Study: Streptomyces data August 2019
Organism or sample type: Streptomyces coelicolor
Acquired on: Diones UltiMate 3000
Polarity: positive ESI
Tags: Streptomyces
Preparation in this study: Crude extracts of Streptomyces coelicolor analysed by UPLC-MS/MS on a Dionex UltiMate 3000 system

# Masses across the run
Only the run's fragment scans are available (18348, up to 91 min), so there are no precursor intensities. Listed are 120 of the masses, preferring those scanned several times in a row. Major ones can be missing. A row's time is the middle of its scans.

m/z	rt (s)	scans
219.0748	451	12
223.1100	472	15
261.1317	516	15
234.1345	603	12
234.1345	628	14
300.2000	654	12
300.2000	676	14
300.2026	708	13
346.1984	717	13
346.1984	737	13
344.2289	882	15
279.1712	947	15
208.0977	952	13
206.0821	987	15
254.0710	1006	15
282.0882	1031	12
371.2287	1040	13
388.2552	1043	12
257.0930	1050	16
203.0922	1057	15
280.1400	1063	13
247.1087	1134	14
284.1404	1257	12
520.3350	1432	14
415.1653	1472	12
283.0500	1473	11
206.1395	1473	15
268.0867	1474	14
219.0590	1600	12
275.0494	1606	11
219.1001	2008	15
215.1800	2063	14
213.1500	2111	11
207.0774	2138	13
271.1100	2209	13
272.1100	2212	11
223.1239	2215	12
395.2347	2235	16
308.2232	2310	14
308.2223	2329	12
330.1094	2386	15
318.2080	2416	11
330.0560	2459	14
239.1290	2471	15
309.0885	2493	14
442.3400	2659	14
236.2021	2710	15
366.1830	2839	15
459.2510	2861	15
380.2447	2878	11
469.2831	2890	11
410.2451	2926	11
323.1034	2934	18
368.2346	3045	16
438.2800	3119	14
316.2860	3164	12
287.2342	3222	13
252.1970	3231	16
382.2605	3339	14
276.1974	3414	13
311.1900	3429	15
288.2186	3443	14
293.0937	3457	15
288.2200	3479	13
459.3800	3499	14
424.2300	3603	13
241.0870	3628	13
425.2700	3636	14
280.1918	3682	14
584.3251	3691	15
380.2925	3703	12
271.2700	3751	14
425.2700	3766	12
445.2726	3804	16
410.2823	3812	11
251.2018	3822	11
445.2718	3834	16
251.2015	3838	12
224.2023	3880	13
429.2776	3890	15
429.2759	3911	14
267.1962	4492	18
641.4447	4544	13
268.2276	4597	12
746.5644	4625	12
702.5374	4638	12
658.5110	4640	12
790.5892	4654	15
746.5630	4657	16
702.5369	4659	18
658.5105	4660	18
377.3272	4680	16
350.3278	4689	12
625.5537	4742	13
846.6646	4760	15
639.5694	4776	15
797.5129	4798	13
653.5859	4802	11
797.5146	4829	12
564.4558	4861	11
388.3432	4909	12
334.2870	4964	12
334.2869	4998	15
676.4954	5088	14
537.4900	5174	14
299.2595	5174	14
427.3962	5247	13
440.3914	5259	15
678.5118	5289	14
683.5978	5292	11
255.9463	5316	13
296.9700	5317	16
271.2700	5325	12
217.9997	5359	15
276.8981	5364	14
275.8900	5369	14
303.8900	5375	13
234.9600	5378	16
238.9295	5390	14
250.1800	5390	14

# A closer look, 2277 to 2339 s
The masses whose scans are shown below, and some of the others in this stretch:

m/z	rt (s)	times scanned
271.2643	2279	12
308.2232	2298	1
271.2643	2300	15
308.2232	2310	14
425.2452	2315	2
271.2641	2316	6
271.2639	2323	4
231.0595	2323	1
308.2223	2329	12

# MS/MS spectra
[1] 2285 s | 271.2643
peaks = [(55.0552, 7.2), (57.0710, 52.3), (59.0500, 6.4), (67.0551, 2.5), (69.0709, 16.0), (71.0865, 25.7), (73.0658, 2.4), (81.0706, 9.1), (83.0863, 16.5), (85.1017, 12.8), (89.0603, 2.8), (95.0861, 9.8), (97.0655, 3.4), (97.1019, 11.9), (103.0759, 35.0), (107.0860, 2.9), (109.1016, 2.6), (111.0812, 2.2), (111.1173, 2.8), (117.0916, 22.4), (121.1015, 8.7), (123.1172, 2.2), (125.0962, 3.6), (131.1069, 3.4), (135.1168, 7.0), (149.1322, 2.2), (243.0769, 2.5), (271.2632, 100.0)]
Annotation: Ion C17H35O2+, likely [M+H]+ of C17H34O2; structure open. Confidence 0.99. Class: Fatty Acyls.
Chance of each structure for C17H34O2 [M+H]+: Methyl hexadecanoate, CCCCCCCCCCCCCCCC(=O)OC, p=0.38; something else, p=0.62
Peaks: 55.0552 C4H7+; 57.0710 C4H9+; 59.0500 C3H7O+; 67.0551 C5H7+; 69.0709 C5H9+; 71.0865 C5H11+; 73.0658 C4H9O+; 81.0706 C6H9+; 83.0863 C6H11+; 85.1017 C6H13+; 95.0861 C7H11+; 97.0655 C6H9O+; 97.1019 C7H13+; 103.0759 C5H11O2+; 107.0860 C8H11+; 109.1016 C8H13+; 111.0812 C7H11O+; 111.1173 C8H15+; 117.0916 C6H13O2+; 121.1015 C9H13+; 123.1172 C9H15+; 125.0962 C8H13O+; 131.1069 C7H15O2+; 135.1168 C10H15+; 271.2632 precursor

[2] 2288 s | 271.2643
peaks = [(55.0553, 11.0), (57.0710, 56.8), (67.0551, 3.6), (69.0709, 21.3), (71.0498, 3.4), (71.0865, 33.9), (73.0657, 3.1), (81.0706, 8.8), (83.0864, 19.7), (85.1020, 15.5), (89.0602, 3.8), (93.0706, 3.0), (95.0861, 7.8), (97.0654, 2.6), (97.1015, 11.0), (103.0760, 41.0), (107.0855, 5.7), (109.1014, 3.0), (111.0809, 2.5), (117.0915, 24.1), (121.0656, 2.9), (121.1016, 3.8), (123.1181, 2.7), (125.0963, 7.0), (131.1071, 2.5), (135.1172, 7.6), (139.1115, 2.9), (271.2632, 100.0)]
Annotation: Ion C17H35O2+, likely [M+H]+ of C17H34O2; structure open. Confidence 0.99. Class: Fatty Acyls.
Chance of each structure for C17H34O2 [M+H]+: Methyl hexadecanoate, CCCCCCCCCCCCCCCC(=O)OC, p=0.38; something else, p=0.62
Peaks: 55.0553 C4H7+; 57.0710 C4H9+; 67.0551 C5H7+; 69.0709 C5H9+; 71.0498 C4H7O+; 71.0865 C5H11+; 73.0657 C4H9O+; 81.0706 C6H9+; 83.0864 C6H11+; 85.1020 C6H13+; 93.0706 C7H9+; 95.0861 C7H11+; 97.0654 C6H9O+; 97.1015 C7H13+; 103.0760 C5H11O2+; 107.0855 C8H11+; 109.1014 C8H13+; 111.0809 C7H11O+; 117.0915 C6H13O2+; 121.1016 C9H13+; 123.1181 C9H15+; 125.0963 C8H13O+; 131.1071 C7H15O2+; 135.1172 C10H15+; 271.2632 precursor

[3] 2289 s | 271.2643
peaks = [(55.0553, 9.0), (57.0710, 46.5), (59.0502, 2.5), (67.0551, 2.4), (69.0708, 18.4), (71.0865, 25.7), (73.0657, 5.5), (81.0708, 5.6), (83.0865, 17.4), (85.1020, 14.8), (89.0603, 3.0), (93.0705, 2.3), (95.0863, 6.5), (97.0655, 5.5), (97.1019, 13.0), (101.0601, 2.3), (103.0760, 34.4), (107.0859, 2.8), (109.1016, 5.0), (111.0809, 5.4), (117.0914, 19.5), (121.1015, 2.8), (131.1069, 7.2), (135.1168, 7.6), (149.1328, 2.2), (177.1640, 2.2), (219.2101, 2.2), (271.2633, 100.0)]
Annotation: Ion C17H35O2+, likely [M+H]+ of C17H34O2; structure open. Confidence 0.99. Class: Fatty Acyls.
Chance of each structure for C17H34O2 [M+H]+: Methyl hexadecanoate, CCCCCCCCCCCCCCCC(=O)OC, p=0.38; something else, p=0.62
Peaks: 55.0553 C4H7+; 57.0710 C4H9+; 59.0502 C3H7O+; 67.0551 C5H7+; 69.0708 C5H9+; 71.0865 C5H11+; 73.0657 C4H9O+; 81.0708 C6H9+; 83.0865 C6H11+; 85.1020 C6H13+; 93.0705 C7H9+; 95.0863 C7H11+; 97.0655 C6H9O+; 97.1019 C7H13+; 101.0601 C5H9O2+; 103.0760 C5H11O2+; 107.0859 C8H11+; 109.1016 C8H13+; 111.0809 C7H11O+; 117.0914 C6H13O2+; 121.1015 C9H13+; 131.1069 C7H15O2+; 135.1168 C10H15+; 149.1328 C11H17+; 271.2633 precursor

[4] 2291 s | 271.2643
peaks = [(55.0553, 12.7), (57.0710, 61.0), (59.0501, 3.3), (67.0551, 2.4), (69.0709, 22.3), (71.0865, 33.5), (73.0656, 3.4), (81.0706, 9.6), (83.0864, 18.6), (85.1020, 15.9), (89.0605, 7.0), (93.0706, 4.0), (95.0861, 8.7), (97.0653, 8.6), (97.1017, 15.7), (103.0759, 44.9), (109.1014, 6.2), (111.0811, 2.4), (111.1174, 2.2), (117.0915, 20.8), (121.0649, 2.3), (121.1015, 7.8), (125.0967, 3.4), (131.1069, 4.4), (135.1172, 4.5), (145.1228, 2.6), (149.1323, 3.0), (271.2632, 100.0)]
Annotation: Ion C17H35O2+, likely [M+H]+ of C17H34O2; structure open. Confidence 0.99. Class: Fatty Acyls.
Chance of each structure for C17H34O2 [M+H]+: Methyl hexadecanoate, CCCCCCCCCCCCCCCC(=O)OC, p=0.38; something else, p=0.62
Peaks: 55.0553 C4H7+; 57.0710 C4H9+; 59.0501 C3H7O+; 69.0709 C5H9+; 71.0865 C5H11+; 73.0656 C4H9O+; 81.0706 C6H9+; 83.0864 C6H11+; 85.1020 C6H13+; 93.0706 C7H9+; 95.0861 C7H11+; 97.0653 C6H9O+; 97.1017 C7H13+; 103.0759 C5H11O2+; 109.1014 C8H13+; 117.0915 C6H13O2+; 121.1015 C9H13+; 125.0967 C8H13O+; 131.1069 C7H15O2+; 135.1172 C10H15+; 145.1228 C8H17O2+; 271.2632 precursor

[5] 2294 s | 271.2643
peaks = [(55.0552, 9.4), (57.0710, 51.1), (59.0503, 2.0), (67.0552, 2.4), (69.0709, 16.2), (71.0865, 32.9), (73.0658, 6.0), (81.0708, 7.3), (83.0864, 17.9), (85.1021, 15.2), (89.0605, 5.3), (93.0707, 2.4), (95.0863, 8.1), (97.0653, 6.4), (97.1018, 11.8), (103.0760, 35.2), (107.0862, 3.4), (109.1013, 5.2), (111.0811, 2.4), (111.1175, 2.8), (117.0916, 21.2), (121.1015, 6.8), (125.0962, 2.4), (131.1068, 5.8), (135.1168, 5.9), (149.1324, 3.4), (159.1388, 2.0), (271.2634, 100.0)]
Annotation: Ion C17H35O2+, likely [M+H]+ of C17H34O2; structure open. Confidence 0.99.
Chance of each structure for C17H34O2 [M+H]+: Methyl hexadecanoate, CCCCCCCCCCCCCCCC(=O)OC, p=0.38; something else, p=0.62
Peaks: 55.0552 C4H7+; 57.0710 C4H9+; 67.0552 C5H7+; 69.0709 C5H9+; 71.0865 C5H11+; 73.0658 C4H9O+; 81.0708 C6H9+; 83.0864 C6H11+; 85.1021 C6H13+; 93.0707 C7H9+; 95.0863 C7H11+; 97.0653 C6H9O+; 97.1018 C7H13+; 103.0760 C5H11O2+; 107.0862 C8H11+; 109.1013 C8H13+; 111.0811 C7H11O+; 111.1175 C8H15+; 117.0916 C6H13O2+; 121.1015 C9H13+; 125.0962 C8H13O+; 131.1068 C7H15O2+; 135.1168 C10H15+; 271.2634 precursor

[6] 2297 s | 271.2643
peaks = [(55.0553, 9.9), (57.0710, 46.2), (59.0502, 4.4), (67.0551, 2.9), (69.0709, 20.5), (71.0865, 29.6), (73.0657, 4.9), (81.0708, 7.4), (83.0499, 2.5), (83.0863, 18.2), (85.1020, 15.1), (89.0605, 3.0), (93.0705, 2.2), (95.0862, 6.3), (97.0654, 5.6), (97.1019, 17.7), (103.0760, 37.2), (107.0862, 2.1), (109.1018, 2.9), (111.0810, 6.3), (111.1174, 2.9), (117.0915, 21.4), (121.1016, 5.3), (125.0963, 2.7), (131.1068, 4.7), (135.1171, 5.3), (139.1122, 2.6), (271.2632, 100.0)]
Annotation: Ion C17H35O2+, likely [M+H]+ of C17H34O2; structure open. Confidence 0.99.
Chance of each structure for C17H34O2 [M+H]+: Methyl hexadecanoate, CCCCCCCCCCCCCCCC(=O)OC, p=0.38; something else, p=0.62
Peaks: 55.0553 C4H7+; 57.0710 C4H9+; 59.0502 C3H7O+; 67.0551 C5H7+; 69.0709 C5H9+; 71.0865 C5H11+; 73.0657 C4H9O+; 81.0708 C6H9+; 83.0499 C5H7O+; 83.0863 C6H11+; 85.1020 C6H13+; 93.0705 C7H9+; 95.0862 C7H11+; 97.0654 C6H9O+; 97.1019 C7H13+; 103.0760 C5H11O2+; 107.0862 C8H11+; 109.1018 C8H13+; 111.0810 C7H11O+; 111.1174 C8H15+; 117.0915 C6H13O2+; 121.1016 C9H13+; 125.0963 C8H13O+; 131.1068 C7H15O2+; 135.1171 C10H15+; 139.1122 C9H15O+; 271.2632 precursor

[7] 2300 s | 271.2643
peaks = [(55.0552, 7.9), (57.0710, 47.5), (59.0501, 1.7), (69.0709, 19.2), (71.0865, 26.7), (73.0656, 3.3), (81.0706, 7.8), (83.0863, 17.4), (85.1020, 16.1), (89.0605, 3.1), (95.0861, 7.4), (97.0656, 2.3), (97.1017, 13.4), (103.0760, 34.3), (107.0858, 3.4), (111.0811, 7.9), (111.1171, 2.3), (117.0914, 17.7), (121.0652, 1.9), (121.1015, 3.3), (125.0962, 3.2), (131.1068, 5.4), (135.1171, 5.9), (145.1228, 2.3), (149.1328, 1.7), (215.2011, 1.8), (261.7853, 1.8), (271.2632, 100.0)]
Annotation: Ion C17H35O2+, likely [M+H]+ of C17H34O2; structure open. Confidence 0.98. Class: Fatty Acyls.
Chance of each structure for C17H34O2 [M+H]+: Methyl hexadecanoate, CCCCCCCCCCCCCCCC(=O)OC, p=0.38; something else, p=0.62
Peaks: 55.0552 C4H7+; 57.0710 C4H9+; 69.0709 C5H9+; 71.0865 C5H11+; 73.0656 C4H9O+; 81.0706 C6H9+; 83.0863 C6H11+; 85.1020 C6H13+; 95.0861 C7H11+; 97.0656 C6H9O+; 97.1017 C7H13+; 103.0760 C5H11O2+; 107.0858 C8H11+; 111.0811 C7H11O+; 111.1171 C8H15+; 117.0914 C6H13O2+; 121.1015 C9H13+; 125.0962 C8H13O+; 131.1068 C7H15O2+; 135.1171 C10H15+; 145.1228 C8H17O2+; 271.2632 precursor

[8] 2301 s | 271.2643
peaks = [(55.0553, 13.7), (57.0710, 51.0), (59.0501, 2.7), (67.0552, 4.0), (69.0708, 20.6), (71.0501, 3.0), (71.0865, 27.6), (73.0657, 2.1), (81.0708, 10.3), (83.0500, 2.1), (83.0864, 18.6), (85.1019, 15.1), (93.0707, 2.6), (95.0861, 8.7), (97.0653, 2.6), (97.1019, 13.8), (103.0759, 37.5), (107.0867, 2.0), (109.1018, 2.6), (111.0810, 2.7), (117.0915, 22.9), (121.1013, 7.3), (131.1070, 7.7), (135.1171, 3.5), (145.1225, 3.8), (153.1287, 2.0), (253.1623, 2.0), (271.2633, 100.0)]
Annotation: Ion C17H35O2+, likely [M+H]+ of C17H34O2; structure open. Confidence 0.98. Class: Fatty Acyls.
Chance of each structure for C17H34O2 [M+H]+: Methyl hexadecanoate, CCCCCCCCCCCCCCCC(=O)OC, p=0.38; something else, p=0.62
Peaks: 55.0553 C4H7+; 57.0710 C4H9+; 59.0501 C3H7O+; 67.0552 C5H7+; 69.0708 C5H9+; 71.0501 C4H7O+; 71.0865 C5H11+; 73.0657 C4H9O+; 81.0708 C6H9+; 83.0500 C5H7O+; 83.0864 C6H11+; 85.1019 C6H13+; 93.0707 C7H9+; 95.0861 C7H11+; 97.0653 C6H9O+; 97.1019 C7H13+; 103.0759 C5H11O2+; 109.1018 C8H13+; 111.0810 C7H11O+; 117.0915 C6H13O2+; 121.1013 C9H13+; 131.1070 C7H15O2+; 135.1171 C10H15+; 145.1225 C8H17O2+; 271.2633 precursor

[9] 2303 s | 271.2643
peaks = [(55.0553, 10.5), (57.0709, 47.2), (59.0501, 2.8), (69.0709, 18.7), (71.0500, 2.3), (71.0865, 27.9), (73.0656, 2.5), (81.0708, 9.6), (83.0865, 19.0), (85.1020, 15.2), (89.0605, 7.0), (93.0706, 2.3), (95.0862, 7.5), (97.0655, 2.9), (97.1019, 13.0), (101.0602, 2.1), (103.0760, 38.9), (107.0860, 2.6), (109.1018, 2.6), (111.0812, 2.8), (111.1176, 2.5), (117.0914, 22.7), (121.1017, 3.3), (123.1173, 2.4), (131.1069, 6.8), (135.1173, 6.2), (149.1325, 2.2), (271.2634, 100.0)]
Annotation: Ion C17H35O2+, likely [M+H]+ of C17H34O2; structure open. Confidence 0.99. Class: Fatty Acyls.
Chance of each structure for C17H34O2 [M+H]+: Methyl hexadecanoate, CCCCCCCCCCCCCCCC(=O)OC, p=0.38; something else, p=0.62
Peaks: 55.0553 C4H7+; 57.0709 C4H9+; 59.0501 C3H7O+; 69.0709 C5H9+; 71.0500 C4H7O+; 71.0865 C5H11+; 73.0656 C4H9O+; 81.0708 C6H9+; 83.0865 C6H11+; 85.1020 C6H13+; 93.0706 C7H9+; 95.0862 C7H11+; 97.0655 C6H9O+; 97.1019 C7H13+; 101.0602 C5H9O2+; 103.0760 C5H11O2+; 107.0860 C8H11+; 109.1018 C8H13+; 111.0812 C7H11O+; 111.1176 C8H15+; 117.0914 C6H13O2+; 121.1017 C9H13+; 123.1173 C9H15+; 131.1069 C7H15O2+; 135.1173 C10H15+; 149.1325 C11H17+; 271.2634 precursor

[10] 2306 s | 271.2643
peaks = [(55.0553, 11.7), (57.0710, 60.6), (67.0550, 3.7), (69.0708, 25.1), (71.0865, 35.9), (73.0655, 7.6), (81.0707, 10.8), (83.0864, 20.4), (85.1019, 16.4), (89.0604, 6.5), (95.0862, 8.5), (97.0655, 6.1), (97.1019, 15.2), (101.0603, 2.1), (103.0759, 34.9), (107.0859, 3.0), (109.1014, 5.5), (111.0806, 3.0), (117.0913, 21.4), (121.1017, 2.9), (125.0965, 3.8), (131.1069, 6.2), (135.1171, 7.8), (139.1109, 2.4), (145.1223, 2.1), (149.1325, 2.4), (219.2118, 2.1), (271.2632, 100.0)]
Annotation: Ion C17H35O2+, likely [M+H]+ of C17H34O2; structure open. Confidence 0.99. Class: Fatty Acyls.
Chance of each structure for C17H34O2 [M+H]+: Methyl hexadecanoate, CCCCCCCCCCCCCCCC(=O)OC, p=0.38; something else, p=0.62
Peaks: 55.0553 C4H7+; 57.0710 C4H9+; 67.0550 C5H7+; 69.0708 C5H9+; 71.0865 C5H11+; 73.0655 C4H9O+; 81.0707 C6H9+; 83.0864 C6H11+; 85.1019 C6H13+; 95.0862 C7H11+; 97.0655 C6H9O+; 97.1019 C7H13+; 103.0759 C5H11O2+; 107.0859 C8H11+; 109.1014 C8H13+; 111.0806 C7H11O+; 117.0913 C6H13O2+; 121.1017 C9H13+; 125.0965 C8H13O+; 131.1069 C7H15O2+; 135.1171 C10H15+; 271.2632 precursor

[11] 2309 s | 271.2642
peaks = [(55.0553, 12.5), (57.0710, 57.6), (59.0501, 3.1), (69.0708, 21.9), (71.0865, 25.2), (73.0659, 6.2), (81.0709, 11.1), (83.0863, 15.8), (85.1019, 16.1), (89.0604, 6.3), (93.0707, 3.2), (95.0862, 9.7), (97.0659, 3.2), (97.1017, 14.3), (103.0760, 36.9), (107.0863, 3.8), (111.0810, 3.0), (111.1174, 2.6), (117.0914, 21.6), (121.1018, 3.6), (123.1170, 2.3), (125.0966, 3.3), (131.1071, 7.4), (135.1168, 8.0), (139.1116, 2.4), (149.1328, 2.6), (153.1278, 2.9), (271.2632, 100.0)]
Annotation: Ion C17H35O2+, likely [M+H]+ of C17H34O2; structure open. Confidence 0.99. Class: Fatty Acyls.
Chance of each structure for C17H34O2 [M+H]+: Methyl hexadecanoate, CCCCCCCCCCCCCCCC(=O)OC, p=0.38; something else, p=0.62
Peaks: 55.0553 C4H7+; 57.0710 C4H9+; 59.0501 C3H7O+; 69.0708 C5H9+; 71.0865 C5H11+; 73.0659 C4H9O+; 81.0709 C6H9+; 83.0863 C6H11+; 85.1019 C6H13+; 93.0707 C7H9+; 95.0862 C7H11+; 97.0659 C6H9O+; 97.1017 C7H13+; 103.0760 C5H11O2+; 107.0863 C8H11+; 111.0810 C7H11O+; 111.1174 C8H15+; 117.0914 C6H13O2+; 121.1018 C9H13+; 123.1170 C9H15+; 125.0966 C8H13O+; 131.1071 C7H15O2+; 135.1168 C10H15+; 139.1116 C9H15O+; 149.1328 C11H17+; 271.2632 precursor

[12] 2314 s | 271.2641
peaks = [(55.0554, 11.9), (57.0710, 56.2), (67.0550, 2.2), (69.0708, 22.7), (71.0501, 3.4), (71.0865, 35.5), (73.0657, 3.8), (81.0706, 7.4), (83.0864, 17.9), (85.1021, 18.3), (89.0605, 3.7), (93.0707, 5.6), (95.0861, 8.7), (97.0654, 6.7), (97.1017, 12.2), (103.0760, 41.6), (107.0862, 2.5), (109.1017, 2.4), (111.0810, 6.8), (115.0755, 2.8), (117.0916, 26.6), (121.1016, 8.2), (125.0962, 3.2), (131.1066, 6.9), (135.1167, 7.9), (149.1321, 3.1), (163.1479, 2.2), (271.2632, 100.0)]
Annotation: Ion C17H35O2+, likely [M+H]+ of C17H34O2; structure open. Confidence 0.99. Class: Fatty Acyls.
Chance of each structure for C17H34O2 [M+H]+: Methyl hexadecanoate, CCCCCCCCCCCCCCCC(=O)OC, p=0.38; something else, p=0.62
Peaks: 55.0554 C4H7+; 57.0710 C4H9+; 69.0708 C5H9+; 71.0501 C4H7O+; 71.0865 C5H11+; 73.0657 C4H9O+; 81.0706 C6H9+; 83.0864 C6H11+; 85.1021 C6H13+; 93.0707 C7H9+; 95.0861 C7H11+; 97.0654 C6H9O+; 97.1017 C7H13+; 103.0760 C5H11O2+; 107.0862 C8H11+; 109.1017 C8H13+; 111.0810 C7H11O+; 115.0755 C6H11O2+; 117.0916 C6H13O2+; 121.1016 C9H13+; 125.0962 C8H13O+; 131.1066 C7H15O2+; 135.1167 C10H15+; 271.2632 precursor

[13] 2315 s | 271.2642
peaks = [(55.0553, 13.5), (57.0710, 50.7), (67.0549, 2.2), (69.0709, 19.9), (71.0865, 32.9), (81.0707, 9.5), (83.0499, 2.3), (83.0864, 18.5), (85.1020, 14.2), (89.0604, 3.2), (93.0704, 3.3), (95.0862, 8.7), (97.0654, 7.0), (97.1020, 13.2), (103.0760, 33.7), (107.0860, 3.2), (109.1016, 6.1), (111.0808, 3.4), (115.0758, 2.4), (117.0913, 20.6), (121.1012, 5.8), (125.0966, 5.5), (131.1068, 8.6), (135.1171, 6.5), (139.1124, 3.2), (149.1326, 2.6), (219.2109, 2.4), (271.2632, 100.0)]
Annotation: Ion C17H35O2+, likely [M+H]+ of C17H34O2; structure open. Confidence 0.99. Class: Fatty Acyls.
Chance of each structure for C17H34O2 [M+H]+: Methyl hexadecanoate, CCCCCCCCCCCCCCCC(=O)OC, p=0.38; something else, p=0.62
Peaks: 55.0553 C4H7+; 57.0710 C4H9+; 67.0549 C5H7+; 69.0709 C5H9+; 71.0865 C5H11+; 81.0707 C6H9+; 83.0499 C5H7O+; 83.0864 C6H11+; 85.1020 C6H13+; 93.0704 C7H9+; 95.0862 C7H11+; 97.0654 C6H9O+; 97.1020 C7H13+; 103.0760 C5H11O2+; 107.0860 C8H11+; 109.1016 C8H13+; 111.0808 C7H11O+; 115.0758 C6H11O2+; 117.0913 C6H13O2+; 121.1012 C9H13+; 125.0966 C8H13O+; 131.1068 C7H15O2+; 135.1171 C10H15+; 139.1124 C9H15O+; 149.1326 C11H17+; 271.2632 precursor

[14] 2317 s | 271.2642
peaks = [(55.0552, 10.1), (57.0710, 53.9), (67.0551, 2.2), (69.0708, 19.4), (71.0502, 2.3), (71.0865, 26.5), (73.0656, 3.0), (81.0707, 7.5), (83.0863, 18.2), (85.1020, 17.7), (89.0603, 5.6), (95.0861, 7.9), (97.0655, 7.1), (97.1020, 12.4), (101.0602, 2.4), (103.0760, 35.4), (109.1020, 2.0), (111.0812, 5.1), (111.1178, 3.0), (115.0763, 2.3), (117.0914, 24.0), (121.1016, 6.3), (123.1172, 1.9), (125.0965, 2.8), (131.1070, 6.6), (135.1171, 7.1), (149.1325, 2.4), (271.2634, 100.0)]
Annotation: Ion C17H35O2+, likely [M+H]+ of C17H34O2; structure open. Confidence 0.99. Class: Fatty Acyls.
Chance of each structure for C17H34O2 [M+H]+: Methyl hexadecanoate, CCCCCCCCCCCCCCCC(=O)OC, p=0.38; something else, p=0.62
Peaks: 55.0552 C4H7+; 57.0710 C4H9+; 67.0551 C5H7+; 69.0708 C5H9+; 71.0502 C4H7O+; 71.0865 C5H11+; 73.0656 C4H9O+; 81.0707 C6H9+; 83.0863 C6H11+; 85.1020 C6H13+; 95.0861 C7H11+; 97.0655 C6H9O+; 97.1020 C7H13+; 101.0602 C5H9O2+; 103.0760 C5H11O2+; 111.0812 C7H11O+; 111.1178 C8H15+; 115.0763 C6H11O2+; 117.0914 C6H13O2+; 121.1016 C9H13+; 125.0965 C8H13O+; 131.1070 C7H15O2+; 135.1171 C10H15+; 149.1325 C11H17+; 271.2634 precursor

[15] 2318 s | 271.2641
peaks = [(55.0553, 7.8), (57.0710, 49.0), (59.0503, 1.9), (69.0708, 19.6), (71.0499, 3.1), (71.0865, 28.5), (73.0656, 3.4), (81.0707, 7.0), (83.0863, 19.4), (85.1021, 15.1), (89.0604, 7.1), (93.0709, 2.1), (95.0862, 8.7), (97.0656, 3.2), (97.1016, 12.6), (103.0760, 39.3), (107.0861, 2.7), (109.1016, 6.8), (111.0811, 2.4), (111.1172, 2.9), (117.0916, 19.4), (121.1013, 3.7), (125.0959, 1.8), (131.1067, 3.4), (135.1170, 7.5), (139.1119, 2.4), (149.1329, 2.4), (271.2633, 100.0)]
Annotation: Ion C17H35O2+, likely [M+H]+ of C17H34O2; structure open. Confidence 0.99. Class: Fatty Acyls.
Chance of each structure for C17H34O2 [M+H]+: Methyl hexadecanoate, CCCCCCCCCCCCCCCC(=O)OC, p=0.38; something else, p=0.62
Peaks: 55.0553 C4H7+; 57.0710 C4H9+; 69.0708 C5H9+; 71.0499 C4H7O+; 71.0865 C5H11+; 73.0656 C4H9O+; 81.0707 C6H9+; 83.0863 C6H11+; 85.1021 C6H13+; 93.0709 C7H9+; 95.0862 C7H11+; 97.0656 C6H9O+; 97.1016 C7H13+; 103.0760 C5H11O2+; 107.0861 C8H11+; 109.1016 C8H13+; 111.0811 C7H11O+; 111.1172 C8H15+; 117.0916 C6H13O2+; 121.1013 C9H13+; 131.1067 C7H15O2+; 135.1170 C10H15+; 139.1119 C9H15O+; 149.1329 C11H17+; 271.2633 precursor

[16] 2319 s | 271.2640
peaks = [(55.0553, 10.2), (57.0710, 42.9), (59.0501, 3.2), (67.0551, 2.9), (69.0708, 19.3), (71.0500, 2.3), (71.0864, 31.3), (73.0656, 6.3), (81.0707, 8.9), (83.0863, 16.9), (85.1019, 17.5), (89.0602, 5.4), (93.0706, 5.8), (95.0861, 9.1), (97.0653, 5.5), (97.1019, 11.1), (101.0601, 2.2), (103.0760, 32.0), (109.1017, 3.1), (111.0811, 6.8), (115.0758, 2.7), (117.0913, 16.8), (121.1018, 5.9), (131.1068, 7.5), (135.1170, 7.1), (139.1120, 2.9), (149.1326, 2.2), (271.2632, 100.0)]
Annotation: Ion C17H35O2+, likely [M+H]+ of C17H34O2; structure open. Confidence 0.99. Class: Fatty Acyls.
Chance of each structure for C17H34O2 [M+H]+: Methyl hexadecanoate, CCCCCCCCCCCCCCCC(=O)OC, p=0.38; something else, p=0.62
Peaks: 55.0553 C4H7+; 57.0710 C4H9+; 59.0501 C3H7O+; 67.0551 C5H7+; 69.0708 C5H9+; 71.0500 C4H7O+; 71.0864 C5H11+; 73.0656 C4H9O+; 81.0707 C6H9+; 83.0863 C6H11+; 85.1019 C6H13+; 93.0706 C7H9+; 95.0861 C7H11+; 97.0653 C6H9O+; 97.1019 C7H13+; 101.0601 C5H9O2+; 103.0760 C5H11O2+; 109.1017 C8H13+; 111.0811 C7H11O+; 115.0758 C6H11O2+; 117.0913 C6H13O2+; 121.1018 C9H13+; 131.1068 C7H15O2+; 135.1170 C10H15+; 139.1120 C9H15O+; 149.1326 C11H17+; 271.2632 precursor

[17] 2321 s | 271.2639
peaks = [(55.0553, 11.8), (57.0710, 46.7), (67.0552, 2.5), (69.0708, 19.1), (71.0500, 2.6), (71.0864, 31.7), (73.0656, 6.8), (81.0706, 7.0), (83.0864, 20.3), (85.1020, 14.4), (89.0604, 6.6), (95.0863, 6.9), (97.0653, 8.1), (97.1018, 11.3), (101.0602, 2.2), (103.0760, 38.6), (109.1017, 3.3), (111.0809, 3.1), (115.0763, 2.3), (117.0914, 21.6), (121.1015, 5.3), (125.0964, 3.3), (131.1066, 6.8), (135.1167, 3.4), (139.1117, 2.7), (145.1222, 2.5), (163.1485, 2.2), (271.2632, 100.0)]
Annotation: Ion C17H35O2+, likely [M+H]+ of C17H34O2; structure open. Confidence 0.99. Class: Fatty Acyls.
Chance of each structure for C17H34O2 [M+H]+: Methyl hexadecanoate, CCCCCCCCCCCCCCCC(=O)OC, p=0.38; something else, p=0.62
Peaks: 55.0553 C4H7+; 57.0710 C4H9+; 67.0552 C5H7+; 69.0708 C5H9+; 71.0500 C4H7O+; 71.0864 C5H11+; 73.0656 C4H9O+; 81.0706 C6H9+; 83.0864 C6H11+; 85.1020 C6H13+; 95.0863 C7H11+; 97.0653 C6H9O+; 97.1018 C7H13+; 101.0602 C5H9O2+; 103.0760 C5H11O2+; 109.1017 C8H13+; 111.0809 C7H11O+; 115.0763 C6H11O2+; 117.0914 C6H13O2+; 121.1015 C9H13+; 125.0964 C8H13O+; 131.1066 C7H15O2+; 135.1167 C10H15+; 139.1117 C9H15O+; 145.1222 C8H17O2+; 271.2632 precursor

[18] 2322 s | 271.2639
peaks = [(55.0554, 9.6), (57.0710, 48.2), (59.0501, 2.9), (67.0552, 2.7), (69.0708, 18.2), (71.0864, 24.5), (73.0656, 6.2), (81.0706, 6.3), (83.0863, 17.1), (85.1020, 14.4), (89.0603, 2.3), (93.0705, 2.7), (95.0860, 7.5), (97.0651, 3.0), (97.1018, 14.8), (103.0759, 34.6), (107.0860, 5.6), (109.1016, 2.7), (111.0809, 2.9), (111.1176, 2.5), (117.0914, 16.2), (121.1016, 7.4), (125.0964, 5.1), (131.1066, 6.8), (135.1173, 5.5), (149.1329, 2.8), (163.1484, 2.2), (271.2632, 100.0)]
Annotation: Ion C17H35O2+, likely [M+H]+ of C17H34O2; structure open. Confidence 0.99. Class: Fatty Acyls.
Chance of each structure for C17H34O2 [M+H]+: Methyl hexadecanoate, CCCCCCCCCCCCCCCC(=O)OC, p=0.38; something else, p=0.62
Peaks: 55.0554 C4H7+; 57.0710 C4H9+; 59.0501 C3H7O+; 67.0552 C5H7+; 69.0708 C5H9+; 71.0864 C5H11+; 73.0656 C4H9O+; 81.0706 C6H9+; 83.0863 C6H11+; 85.1020 C6H13+; 93.0705 C7H9+; 95.0860 C7H11+; 97.0651 C6H9O+; 97.1018 C7H13+; 103.0759 C5H11O2+; 107.0860 C8H11+; 109.1016 C8H13+; 111.0809 C7H11O+; 111.1176 C8H15+; 117.0914 C6H13O2+; 121.1016 C9H13+; 125.0964 C8H13O+; 131.1066 C7H15O2+; 135.1173 C10H15+; 149.1329 C11H17+; 271.2632 precursor

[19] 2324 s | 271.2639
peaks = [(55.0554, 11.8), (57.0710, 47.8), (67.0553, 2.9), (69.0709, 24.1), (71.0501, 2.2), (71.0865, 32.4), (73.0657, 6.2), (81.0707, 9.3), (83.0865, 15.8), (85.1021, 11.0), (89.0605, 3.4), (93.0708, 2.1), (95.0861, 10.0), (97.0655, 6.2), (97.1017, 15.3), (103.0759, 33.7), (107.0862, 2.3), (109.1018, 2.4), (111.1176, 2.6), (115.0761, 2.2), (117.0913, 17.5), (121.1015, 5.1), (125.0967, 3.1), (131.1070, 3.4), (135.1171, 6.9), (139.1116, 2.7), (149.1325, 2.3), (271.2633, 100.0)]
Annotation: Ion C17H35O2+, likely [M+H]+ of C17H34O2; structure open. Confidence 0.99. Class: Fatty Acyls.
Chance of each structure for C17H34O2 [M+H]+: Methyl hexadecanoate, CCCCCCCCCCCCCCCC(=O)OC, p=0.38; something else, p=0.62
Peaks: 55.0554 C4H7+; 57.0710 C4H9+; 67.0553 C5H7+; 69.0709 C5H9+; 71.0501 C4H7O+; 71.0865 C5H11+; 73.0657 C4H9O+; 81.0707 C6H9+; 83.0865 C6H11+; 85.1021 C6H13+; 93.0708 C7H9+; 95.0861 C7H11+; 97.0655 C6H9O+; 97.1017 C7H13+; 103.0759 C5H11O2+; 107.0862 C8H11+; 109.1018 C8H13+; 111.1176 C8H15+; 115.0761 C6H11O2+; 117.0913 C6H13O2+; 121.1015 C9H13+; 125.0967 C8H13O+; 131.1070 C7H15O2+; 135.1171 C10H15+; 139.1116 C9H15O+; 149.1325 C11H17+; 271.2633 precursor

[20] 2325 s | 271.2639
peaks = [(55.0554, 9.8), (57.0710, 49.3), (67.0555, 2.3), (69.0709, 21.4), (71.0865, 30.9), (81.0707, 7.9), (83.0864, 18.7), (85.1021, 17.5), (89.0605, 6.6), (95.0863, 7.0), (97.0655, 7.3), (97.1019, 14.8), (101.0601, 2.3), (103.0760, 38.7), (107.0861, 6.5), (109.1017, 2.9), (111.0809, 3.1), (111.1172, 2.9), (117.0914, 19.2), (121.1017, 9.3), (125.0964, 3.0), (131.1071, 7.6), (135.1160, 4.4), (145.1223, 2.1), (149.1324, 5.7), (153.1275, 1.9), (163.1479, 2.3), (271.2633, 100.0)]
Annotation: Ion C17H35O2+, likely [M+H]+ of C17H34O2; structure open. Confidence 0.99. Class: Fatty Acyls.
Chance of each structure for C17H34O2 [M+H]+: Methyl hexadecanoate, CCCCCCCCCCCCCCCC(=O)OC, p=0.38; something else, p=0.62
Peaks: 55.0554 C4H7+; 57.0710 C4H9+; 67.0555 C5H7+; 69.0709 C5H9+; 71.0865 C5H11+; 81.0707 C6H9+; 83.0864 C6H11+; 85.1021 C6H13+; 95.0863 C7H11+; 97.0655 C6H9O+; 97.1019 C7H13+; 101.0601 C5H9O2+; 103.0760 C5H11O2+; 107.0861 C8H11+; 109.1017 C8H13+; 111.0809 C7H11O+; 111.1172 C8H15+; 117.0914 C6H13O2+; 121.1017 C9H13+; 125.0964 C8H13O+; 131.1071 C7H15O2+; 145.1223 C8H17O2+; 149.1324 C11H17+; 271.2633 precursor

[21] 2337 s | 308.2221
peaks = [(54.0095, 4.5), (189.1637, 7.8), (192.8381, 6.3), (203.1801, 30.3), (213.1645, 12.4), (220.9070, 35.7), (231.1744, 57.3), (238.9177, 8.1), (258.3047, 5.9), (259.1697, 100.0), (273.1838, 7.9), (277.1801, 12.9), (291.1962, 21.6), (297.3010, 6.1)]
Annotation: Ion formula C18H30NO3+; adduct and structure open. Confidence 0.98.
Peaks: 203.1801 C15H23+; 213.1645 C16H21+; 259.1697 C17H23O2+; 291.1962 C18H27O3+ (loss of NH3)

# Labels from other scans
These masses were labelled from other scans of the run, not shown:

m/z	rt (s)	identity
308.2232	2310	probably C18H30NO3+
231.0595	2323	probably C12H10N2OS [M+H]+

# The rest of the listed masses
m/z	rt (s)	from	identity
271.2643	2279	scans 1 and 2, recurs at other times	probably C17H34O2 [M+H]+ (perhaps background, or a peak's tail)
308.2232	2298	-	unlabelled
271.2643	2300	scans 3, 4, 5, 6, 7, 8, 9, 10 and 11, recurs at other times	probably C17H34O2 [M+H]+ (perhaps background, or a peak's tail)
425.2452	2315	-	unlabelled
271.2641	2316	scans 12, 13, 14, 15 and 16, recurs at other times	probably C17H34O2 [M+H]+ (perhaps background, or a peak's tail)
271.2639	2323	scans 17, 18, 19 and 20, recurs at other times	probably C17H34O2 [M+H]+ (perhaps background, or a peak's tail)
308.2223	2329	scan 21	C18H30NO3+